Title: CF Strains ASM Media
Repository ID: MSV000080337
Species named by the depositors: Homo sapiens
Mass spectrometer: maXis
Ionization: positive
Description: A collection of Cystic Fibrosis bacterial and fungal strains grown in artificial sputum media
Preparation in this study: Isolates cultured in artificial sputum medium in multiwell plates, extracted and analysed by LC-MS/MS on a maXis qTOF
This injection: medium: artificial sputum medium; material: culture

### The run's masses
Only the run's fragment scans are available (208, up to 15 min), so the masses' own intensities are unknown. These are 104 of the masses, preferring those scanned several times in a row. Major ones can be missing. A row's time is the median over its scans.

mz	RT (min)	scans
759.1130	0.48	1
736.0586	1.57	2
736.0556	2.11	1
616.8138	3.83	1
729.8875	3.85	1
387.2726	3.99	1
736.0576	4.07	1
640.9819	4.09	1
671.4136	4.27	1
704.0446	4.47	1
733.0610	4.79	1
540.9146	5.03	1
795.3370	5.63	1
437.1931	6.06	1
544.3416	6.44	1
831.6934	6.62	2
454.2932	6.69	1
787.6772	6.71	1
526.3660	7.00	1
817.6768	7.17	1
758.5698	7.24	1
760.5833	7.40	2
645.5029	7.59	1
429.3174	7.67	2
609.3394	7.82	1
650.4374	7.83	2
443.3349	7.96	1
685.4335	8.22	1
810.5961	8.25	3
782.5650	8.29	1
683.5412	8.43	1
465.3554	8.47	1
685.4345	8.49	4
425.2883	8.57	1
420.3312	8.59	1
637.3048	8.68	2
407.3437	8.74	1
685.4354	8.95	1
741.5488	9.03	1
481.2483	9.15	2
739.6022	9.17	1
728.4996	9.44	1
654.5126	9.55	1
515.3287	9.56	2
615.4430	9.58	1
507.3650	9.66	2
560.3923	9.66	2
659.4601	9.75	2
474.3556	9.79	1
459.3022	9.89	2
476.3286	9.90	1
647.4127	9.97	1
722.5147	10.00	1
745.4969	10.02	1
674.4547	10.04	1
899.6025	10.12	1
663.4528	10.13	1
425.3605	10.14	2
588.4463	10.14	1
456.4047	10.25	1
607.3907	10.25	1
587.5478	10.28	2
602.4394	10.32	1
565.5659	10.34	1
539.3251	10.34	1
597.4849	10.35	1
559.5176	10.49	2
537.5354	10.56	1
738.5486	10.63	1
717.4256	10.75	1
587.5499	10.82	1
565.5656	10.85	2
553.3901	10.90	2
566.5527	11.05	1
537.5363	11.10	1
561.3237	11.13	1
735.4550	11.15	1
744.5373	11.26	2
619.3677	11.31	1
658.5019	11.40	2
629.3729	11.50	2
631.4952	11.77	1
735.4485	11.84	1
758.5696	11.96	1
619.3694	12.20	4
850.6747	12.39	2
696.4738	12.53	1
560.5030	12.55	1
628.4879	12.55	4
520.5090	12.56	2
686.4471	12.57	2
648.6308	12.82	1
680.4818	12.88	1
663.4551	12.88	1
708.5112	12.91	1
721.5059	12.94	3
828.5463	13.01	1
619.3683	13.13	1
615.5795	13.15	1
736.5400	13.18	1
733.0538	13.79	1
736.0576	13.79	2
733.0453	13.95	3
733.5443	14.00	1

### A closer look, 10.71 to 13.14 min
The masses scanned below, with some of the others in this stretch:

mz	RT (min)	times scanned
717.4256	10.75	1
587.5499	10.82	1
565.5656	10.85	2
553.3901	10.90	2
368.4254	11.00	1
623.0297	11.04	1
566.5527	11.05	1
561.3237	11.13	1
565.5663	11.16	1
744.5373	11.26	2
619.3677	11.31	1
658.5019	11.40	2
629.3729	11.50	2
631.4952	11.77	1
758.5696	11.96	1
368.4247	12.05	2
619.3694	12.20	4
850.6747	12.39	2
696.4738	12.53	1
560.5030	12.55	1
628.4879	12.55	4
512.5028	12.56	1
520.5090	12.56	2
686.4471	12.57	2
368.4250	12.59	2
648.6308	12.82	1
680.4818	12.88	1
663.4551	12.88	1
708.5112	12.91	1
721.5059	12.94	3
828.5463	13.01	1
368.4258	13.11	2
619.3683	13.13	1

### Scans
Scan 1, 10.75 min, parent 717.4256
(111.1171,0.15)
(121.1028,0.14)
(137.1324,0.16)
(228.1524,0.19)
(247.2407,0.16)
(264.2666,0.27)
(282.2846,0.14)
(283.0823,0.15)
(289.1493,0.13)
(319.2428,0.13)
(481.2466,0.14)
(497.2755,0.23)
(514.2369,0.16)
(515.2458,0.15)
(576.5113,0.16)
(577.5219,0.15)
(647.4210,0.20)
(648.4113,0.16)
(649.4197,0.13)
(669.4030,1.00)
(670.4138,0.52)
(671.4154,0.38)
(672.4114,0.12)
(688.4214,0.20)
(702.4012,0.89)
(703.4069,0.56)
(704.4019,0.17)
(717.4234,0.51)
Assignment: Small ions: 137.1324 C10H17+, 111.1171 C8H15+.

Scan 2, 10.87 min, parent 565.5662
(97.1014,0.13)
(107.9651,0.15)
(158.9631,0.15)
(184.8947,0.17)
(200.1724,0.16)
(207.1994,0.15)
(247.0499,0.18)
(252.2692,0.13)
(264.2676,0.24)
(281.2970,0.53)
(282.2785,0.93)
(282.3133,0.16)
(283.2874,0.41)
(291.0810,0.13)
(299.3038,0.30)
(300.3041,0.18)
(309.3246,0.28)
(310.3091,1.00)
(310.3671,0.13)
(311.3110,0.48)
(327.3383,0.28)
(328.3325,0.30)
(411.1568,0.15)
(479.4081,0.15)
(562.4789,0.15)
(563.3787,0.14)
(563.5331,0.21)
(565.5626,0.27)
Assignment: [M+H]+ of C36H72N2O2; probably N-[2-(hexadecanoylamino)ethyl]octadecanamide, CCCCCCCCCCCCCCCCCC(=O)NCCNC(=O)CCCCCCCCCCCCCCC or a near isomer. (p = 0.74). Class: Fatty Acyls. This scan alone may not settle the call.
Annotated peaks: 565.5626: C36H73N2O2+ (precursor); 327.3383: C20H43N2O+; 310.3091: C20H40NO+; 309.3246: C20H41N2+; 299.3038: C18H39N2O+; 282.3133: C19H40N+; 282.2785: C18H36NO+; 281.2970: C18H37N2+; 264.2676: C18H34N+; 252.2692: C17H34N+; 97.1014: C7H13+

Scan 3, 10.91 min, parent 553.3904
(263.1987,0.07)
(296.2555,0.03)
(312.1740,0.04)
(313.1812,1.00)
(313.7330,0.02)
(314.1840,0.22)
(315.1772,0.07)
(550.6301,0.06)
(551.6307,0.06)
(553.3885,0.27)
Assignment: Ion formula probably C30H58NaO5S+. (p = 0.71).
Structure candidates for C30H58O5S [M+Na]+, most likely first: Didodecyl 3,3'-sulphinylbispropionate, CCCCCCCCCCCCOC(=O)CC[S+]([O-])CCC(=O)OCCCCCCCCCCCC (37%); none of these (63%)

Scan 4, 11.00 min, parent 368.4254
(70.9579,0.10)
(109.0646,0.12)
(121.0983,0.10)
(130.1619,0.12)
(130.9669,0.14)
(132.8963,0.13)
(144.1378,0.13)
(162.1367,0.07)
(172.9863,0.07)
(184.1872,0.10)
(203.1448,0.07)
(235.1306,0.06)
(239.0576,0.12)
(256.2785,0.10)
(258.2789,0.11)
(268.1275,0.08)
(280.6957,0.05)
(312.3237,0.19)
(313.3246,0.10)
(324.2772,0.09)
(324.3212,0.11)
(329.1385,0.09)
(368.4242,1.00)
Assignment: Ion formula probably C25H54N+. This scan alone may not settle the call. Some main peaks are unassigned, so the spectrum may be mixed.

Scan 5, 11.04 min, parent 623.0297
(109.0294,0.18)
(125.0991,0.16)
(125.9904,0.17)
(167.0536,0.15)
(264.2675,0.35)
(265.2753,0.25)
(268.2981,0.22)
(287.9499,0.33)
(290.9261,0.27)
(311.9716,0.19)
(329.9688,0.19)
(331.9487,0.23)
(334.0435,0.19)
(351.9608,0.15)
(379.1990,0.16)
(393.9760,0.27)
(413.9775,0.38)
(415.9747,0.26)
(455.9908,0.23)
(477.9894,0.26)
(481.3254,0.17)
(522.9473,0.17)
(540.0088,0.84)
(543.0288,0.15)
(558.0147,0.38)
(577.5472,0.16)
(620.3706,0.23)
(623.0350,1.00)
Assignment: Small ions: 109.0294 C6H5O2+.

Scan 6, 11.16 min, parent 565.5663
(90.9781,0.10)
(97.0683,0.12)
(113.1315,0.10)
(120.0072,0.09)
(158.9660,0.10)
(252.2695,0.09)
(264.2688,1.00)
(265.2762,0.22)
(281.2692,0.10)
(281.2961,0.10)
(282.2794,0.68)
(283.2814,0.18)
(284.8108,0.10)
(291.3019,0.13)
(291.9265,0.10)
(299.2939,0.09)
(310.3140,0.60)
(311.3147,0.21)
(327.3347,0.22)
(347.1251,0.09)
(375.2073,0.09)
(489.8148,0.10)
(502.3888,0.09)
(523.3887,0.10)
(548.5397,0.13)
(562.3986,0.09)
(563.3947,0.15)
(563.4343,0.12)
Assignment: Ion formula probably C36H73N2O2+. This scan alone may not settle the call. (p = 0.76).
Structure candidates for C36H72N2O2 [M+H]+, most likely first: N-[2-(hexadecanoylamino)ethyl]octadecanamide, CCCCCCCCCCCCCCCCCC(=O)NCCNC(=O)CCCCCCCCCCCCCCC (23%); N-[4-(hexadecanoylamino)butyl]hexadecanamide, CCCCCCCCCCCCCCCC(=O)NCCCCNC(=O)CCCCCCCCCCCCCCC (9%); none of these (68%)
Annotated peaks: 548.5397: C36H70NO2+ (NH3 lost); 327.3347: C20H43N2O+; 299.2939: C19H39O2+; 282.2794: C18H36NO+; 281.2961: C18H37N2+; 264.2688: C18H34N+; 252.2695: C17H34N+; 113.1315: C8H17+

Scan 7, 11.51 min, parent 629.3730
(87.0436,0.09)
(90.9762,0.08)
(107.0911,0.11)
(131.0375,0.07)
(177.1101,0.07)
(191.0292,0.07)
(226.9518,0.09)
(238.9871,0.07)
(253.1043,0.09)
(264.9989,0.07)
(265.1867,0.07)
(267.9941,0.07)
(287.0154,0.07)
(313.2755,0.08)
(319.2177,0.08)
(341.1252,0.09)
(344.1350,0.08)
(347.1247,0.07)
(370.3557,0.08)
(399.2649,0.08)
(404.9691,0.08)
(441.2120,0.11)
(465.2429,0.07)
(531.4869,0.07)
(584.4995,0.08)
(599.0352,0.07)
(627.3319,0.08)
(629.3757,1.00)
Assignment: Ion formula probably C38H55NaO4P+. This ion alone may not settle the call.

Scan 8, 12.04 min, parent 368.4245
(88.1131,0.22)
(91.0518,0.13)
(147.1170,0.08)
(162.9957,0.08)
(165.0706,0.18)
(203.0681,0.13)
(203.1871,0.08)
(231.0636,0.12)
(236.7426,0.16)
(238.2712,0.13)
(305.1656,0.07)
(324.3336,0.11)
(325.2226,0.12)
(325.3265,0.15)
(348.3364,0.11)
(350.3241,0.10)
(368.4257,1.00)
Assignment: Ion formula probably C25H54N+. This scan alone may not settle the call.

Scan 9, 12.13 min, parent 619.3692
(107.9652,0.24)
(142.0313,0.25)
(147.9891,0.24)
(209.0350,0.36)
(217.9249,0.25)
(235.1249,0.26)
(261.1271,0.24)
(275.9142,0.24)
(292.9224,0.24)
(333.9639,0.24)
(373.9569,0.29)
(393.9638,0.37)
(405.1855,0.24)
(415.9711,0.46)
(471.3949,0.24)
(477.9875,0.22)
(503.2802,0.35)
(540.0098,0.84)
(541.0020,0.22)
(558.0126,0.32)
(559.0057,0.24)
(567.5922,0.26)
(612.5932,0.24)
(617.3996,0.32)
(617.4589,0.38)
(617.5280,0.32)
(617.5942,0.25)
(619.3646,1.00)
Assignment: Unknown.

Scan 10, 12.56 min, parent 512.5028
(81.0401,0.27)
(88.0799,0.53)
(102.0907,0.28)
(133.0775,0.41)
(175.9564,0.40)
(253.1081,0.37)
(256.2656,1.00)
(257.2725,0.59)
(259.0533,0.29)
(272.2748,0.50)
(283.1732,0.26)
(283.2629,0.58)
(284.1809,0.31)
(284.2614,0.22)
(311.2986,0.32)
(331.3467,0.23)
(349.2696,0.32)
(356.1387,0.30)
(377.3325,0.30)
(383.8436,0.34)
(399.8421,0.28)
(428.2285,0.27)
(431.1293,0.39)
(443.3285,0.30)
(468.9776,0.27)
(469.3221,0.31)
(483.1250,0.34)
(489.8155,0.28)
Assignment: Formula candidates: C32H66NO3+ 0.17.

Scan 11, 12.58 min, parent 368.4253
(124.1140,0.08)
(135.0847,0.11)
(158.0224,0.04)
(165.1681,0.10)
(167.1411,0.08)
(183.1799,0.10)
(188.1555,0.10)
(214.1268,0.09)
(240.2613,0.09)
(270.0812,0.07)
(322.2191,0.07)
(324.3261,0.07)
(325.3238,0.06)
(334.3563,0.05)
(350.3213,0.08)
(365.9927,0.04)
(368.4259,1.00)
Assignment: Ion formula probably C25H54N+. This scan alone may not settle the call.

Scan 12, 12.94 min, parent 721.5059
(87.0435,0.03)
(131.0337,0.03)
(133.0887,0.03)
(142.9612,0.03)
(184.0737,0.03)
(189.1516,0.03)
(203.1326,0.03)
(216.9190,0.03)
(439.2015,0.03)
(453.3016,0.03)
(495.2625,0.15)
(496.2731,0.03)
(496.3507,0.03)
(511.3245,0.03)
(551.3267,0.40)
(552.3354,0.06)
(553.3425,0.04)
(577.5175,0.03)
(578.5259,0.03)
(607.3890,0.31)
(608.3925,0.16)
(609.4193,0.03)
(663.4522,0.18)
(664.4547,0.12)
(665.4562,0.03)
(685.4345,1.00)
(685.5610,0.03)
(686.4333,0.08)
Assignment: Ion formula probably C44H70N2O4P+. This ion alone may not settle the call. Some main peaks are unassigned, so the spectrum may be mixed.

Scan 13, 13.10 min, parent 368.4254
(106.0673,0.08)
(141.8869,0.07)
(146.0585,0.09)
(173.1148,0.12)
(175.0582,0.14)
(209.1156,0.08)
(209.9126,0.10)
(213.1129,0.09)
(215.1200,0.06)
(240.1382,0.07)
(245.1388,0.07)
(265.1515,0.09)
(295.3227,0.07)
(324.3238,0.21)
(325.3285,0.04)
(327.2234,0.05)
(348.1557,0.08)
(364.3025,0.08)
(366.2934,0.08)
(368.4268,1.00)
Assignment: Ion formula probably C25H54N+.

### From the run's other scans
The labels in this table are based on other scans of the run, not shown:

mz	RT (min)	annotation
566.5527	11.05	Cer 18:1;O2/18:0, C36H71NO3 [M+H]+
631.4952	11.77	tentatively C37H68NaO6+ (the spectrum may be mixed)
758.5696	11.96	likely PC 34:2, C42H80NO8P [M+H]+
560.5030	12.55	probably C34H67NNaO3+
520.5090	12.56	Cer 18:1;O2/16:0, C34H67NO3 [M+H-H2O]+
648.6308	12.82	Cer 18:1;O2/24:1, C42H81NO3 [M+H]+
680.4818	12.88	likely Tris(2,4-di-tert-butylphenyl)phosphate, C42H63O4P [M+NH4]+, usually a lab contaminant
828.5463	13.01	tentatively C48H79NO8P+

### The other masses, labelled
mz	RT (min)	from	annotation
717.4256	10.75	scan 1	unknown
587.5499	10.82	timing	probably [M+Na]+ of the molecule that gives 565.5656 (likely N-[2-(hexadecanoylamino)ethyl]octadecanamide or an isomer), usually a lab contaminant
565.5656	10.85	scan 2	likely N-[2-(hexadecanoylamino)ethyl]octadecanamide or an isomer, C36H72N2O2 [M+H]+, usually a lab contaminant
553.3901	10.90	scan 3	tentatively C30H58NaO5S+
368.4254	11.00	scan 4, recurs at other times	tentatively C25H54N+ (the spectrum may be mixed) (perhaps background, or a peak's tail)
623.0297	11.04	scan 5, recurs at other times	unknown (perhaps background, or a peak's tail)
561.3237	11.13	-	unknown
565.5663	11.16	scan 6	tentatively C36H73N2O2+
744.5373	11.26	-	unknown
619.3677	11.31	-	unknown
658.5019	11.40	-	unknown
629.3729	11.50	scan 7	tentatively C38H55NaO4P+
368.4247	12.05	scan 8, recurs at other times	tentatively C25H54N+ (perhaps background, or a peak's tail)
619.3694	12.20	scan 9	unknown
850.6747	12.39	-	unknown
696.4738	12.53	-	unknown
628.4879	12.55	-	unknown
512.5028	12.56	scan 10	unknown
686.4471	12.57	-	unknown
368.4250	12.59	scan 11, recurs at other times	tentatively C25H54N+ (perhaps background, or a peak's tail)
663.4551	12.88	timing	probably [M+H]+ of the molecule that gives 680.4818 (likely Tris(2,4-di-tert-butylphenyl)phosphate), usually a lab contaminant
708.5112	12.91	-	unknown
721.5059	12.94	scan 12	tentatively C44H70N2O4P+ (the spectrum may be mixed)
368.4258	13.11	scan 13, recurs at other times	tentatively C25H54N+ (perhaps background, or a peak's tail)
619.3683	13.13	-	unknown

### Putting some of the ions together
- At 10.85 min, 2 masses probably come from one molecule, likely N-[2-(hexadecanoylamino)ethyl]octadecanamide or an isomer (C36H72N2O2), usually a lab contaminant: 565.5656 [M+H]+ and 587.5499 [M+Na]+.
- At 12.88 min, 2 masses probably come from one molecule, likely Tris(2,4-di-tert-butylphenyl)phosphate (C42H63O4P), usually a lab contaminant: 680.4818 [M+NH4]+ and 663.4551 [M+H]+.